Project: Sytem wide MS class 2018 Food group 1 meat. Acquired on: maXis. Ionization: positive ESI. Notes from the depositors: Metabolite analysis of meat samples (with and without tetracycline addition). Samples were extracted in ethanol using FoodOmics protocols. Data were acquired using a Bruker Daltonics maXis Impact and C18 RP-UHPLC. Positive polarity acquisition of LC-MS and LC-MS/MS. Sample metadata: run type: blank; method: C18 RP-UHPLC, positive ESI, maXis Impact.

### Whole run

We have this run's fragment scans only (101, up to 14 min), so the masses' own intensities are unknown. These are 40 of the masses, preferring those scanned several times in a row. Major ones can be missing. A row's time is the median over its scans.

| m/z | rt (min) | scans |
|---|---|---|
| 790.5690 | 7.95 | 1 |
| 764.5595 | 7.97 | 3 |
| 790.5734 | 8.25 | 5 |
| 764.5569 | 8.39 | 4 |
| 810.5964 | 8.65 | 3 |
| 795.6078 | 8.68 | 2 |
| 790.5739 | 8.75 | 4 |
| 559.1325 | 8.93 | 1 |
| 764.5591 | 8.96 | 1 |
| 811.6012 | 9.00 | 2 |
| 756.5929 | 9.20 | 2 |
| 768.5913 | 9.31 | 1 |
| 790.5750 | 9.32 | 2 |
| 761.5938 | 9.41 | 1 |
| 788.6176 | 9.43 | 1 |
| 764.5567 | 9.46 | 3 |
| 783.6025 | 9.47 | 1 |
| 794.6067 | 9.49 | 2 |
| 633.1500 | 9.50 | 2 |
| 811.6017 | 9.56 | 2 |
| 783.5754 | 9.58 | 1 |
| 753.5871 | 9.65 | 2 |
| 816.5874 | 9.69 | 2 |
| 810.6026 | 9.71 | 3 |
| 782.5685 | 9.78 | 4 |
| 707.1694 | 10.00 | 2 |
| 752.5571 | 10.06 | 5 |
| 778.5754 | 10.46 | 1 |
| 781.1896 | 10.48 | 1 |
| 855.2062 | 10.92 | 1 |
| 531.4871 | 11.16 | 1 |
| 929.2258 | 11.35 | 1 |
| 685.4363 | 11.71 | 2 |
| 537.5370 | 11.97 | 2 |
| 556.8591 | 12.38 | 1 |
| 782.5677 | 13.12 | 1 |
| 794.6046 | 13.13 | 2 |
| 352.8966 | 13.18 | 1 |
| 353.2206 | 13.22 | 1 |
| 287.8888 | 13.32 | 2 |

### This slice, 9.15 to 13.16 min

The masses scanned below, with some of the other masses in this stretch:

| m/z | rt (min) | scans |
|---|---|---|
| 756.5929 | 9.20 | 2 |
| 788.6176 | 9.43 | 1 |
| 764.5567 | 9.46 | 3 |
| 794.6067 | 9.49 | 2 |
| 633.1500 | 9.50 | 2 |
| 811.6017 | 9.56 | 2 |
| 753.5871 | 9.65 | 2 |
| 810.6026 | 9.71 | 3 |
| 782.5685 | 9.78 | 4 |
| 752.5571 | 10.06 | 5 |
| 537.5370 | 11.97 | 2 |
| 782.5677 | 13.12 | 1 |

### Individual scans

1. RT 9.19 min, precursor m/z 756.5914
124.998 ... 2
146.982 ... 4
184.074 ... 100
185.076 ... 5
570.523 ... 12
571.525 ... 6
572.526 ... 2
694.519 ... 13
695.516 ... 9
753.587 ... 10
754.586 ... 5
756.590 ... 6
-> Ion formula probably C43H83NO7P+.

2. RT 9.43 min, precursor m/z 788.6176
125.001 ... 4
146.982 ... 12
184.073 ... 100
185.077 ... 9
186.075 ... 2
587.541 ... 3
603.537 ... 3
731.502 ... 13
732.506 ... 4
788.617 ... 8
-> Likely formula C44H86NO8P ([M+H]+, ion C44H87NO8P+). Likely class: Glycerophospholipids.

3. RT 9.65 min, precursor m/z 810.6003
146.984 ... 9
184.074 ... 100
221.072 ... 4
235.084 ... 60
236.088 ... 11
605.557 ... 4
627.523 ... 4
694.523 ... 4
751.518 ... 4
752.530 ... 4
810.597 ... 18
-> [M+H]+ of PC 38:4, C46H84NO8P.

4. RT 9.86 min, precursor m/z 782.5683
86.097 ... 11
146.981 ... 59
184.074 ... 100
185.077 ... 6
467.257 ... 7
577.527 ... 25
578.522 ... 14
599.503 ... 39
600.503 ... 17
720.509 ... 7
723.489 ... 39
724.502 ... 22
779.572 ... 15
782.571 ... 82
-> Composition C42H82NNaO8P+; not identified further. Likely class: Glycerophospholipids.

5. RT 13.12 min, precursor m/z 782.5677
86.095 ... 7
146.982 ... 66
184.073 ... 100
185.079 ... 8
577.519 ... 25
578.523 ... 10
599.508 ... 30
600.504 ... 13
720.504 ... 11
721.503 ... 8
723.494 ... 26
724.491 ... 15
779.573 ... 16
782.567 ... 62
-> Composition C42H82NNaO8P+; not identified further. Likely class: Glycerophospholipids.

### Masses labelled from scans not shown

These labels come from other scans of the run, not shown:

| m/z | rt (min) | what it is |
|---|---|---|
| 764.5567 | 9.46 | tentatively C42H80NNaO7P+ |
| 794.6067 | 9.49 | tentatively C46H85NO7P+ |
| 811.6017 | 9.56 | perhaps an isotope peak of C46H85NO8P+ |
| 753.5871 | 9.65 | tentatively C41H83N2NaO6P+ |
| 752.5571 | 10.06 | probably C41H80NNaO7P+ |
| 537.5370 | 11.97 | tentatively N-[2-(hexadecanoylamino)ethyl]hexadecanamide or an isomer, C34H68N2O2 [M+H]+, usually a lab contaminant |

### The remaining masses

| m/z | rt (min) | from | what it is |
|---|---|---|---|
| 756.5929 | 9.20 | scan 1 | tentatively C43H83NO7P+ |
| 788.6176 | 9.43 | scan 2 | probably C44H86NO8P [M+H]+ |
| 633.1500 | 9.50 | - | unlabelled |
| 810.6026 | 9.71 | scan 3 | PC 38:4, C46H84NO8P [M+H]+ |
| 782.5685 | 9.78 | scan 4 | C42H82NNaO8P+ |
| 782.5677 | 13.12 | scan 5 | C42H82NNaO8P+ |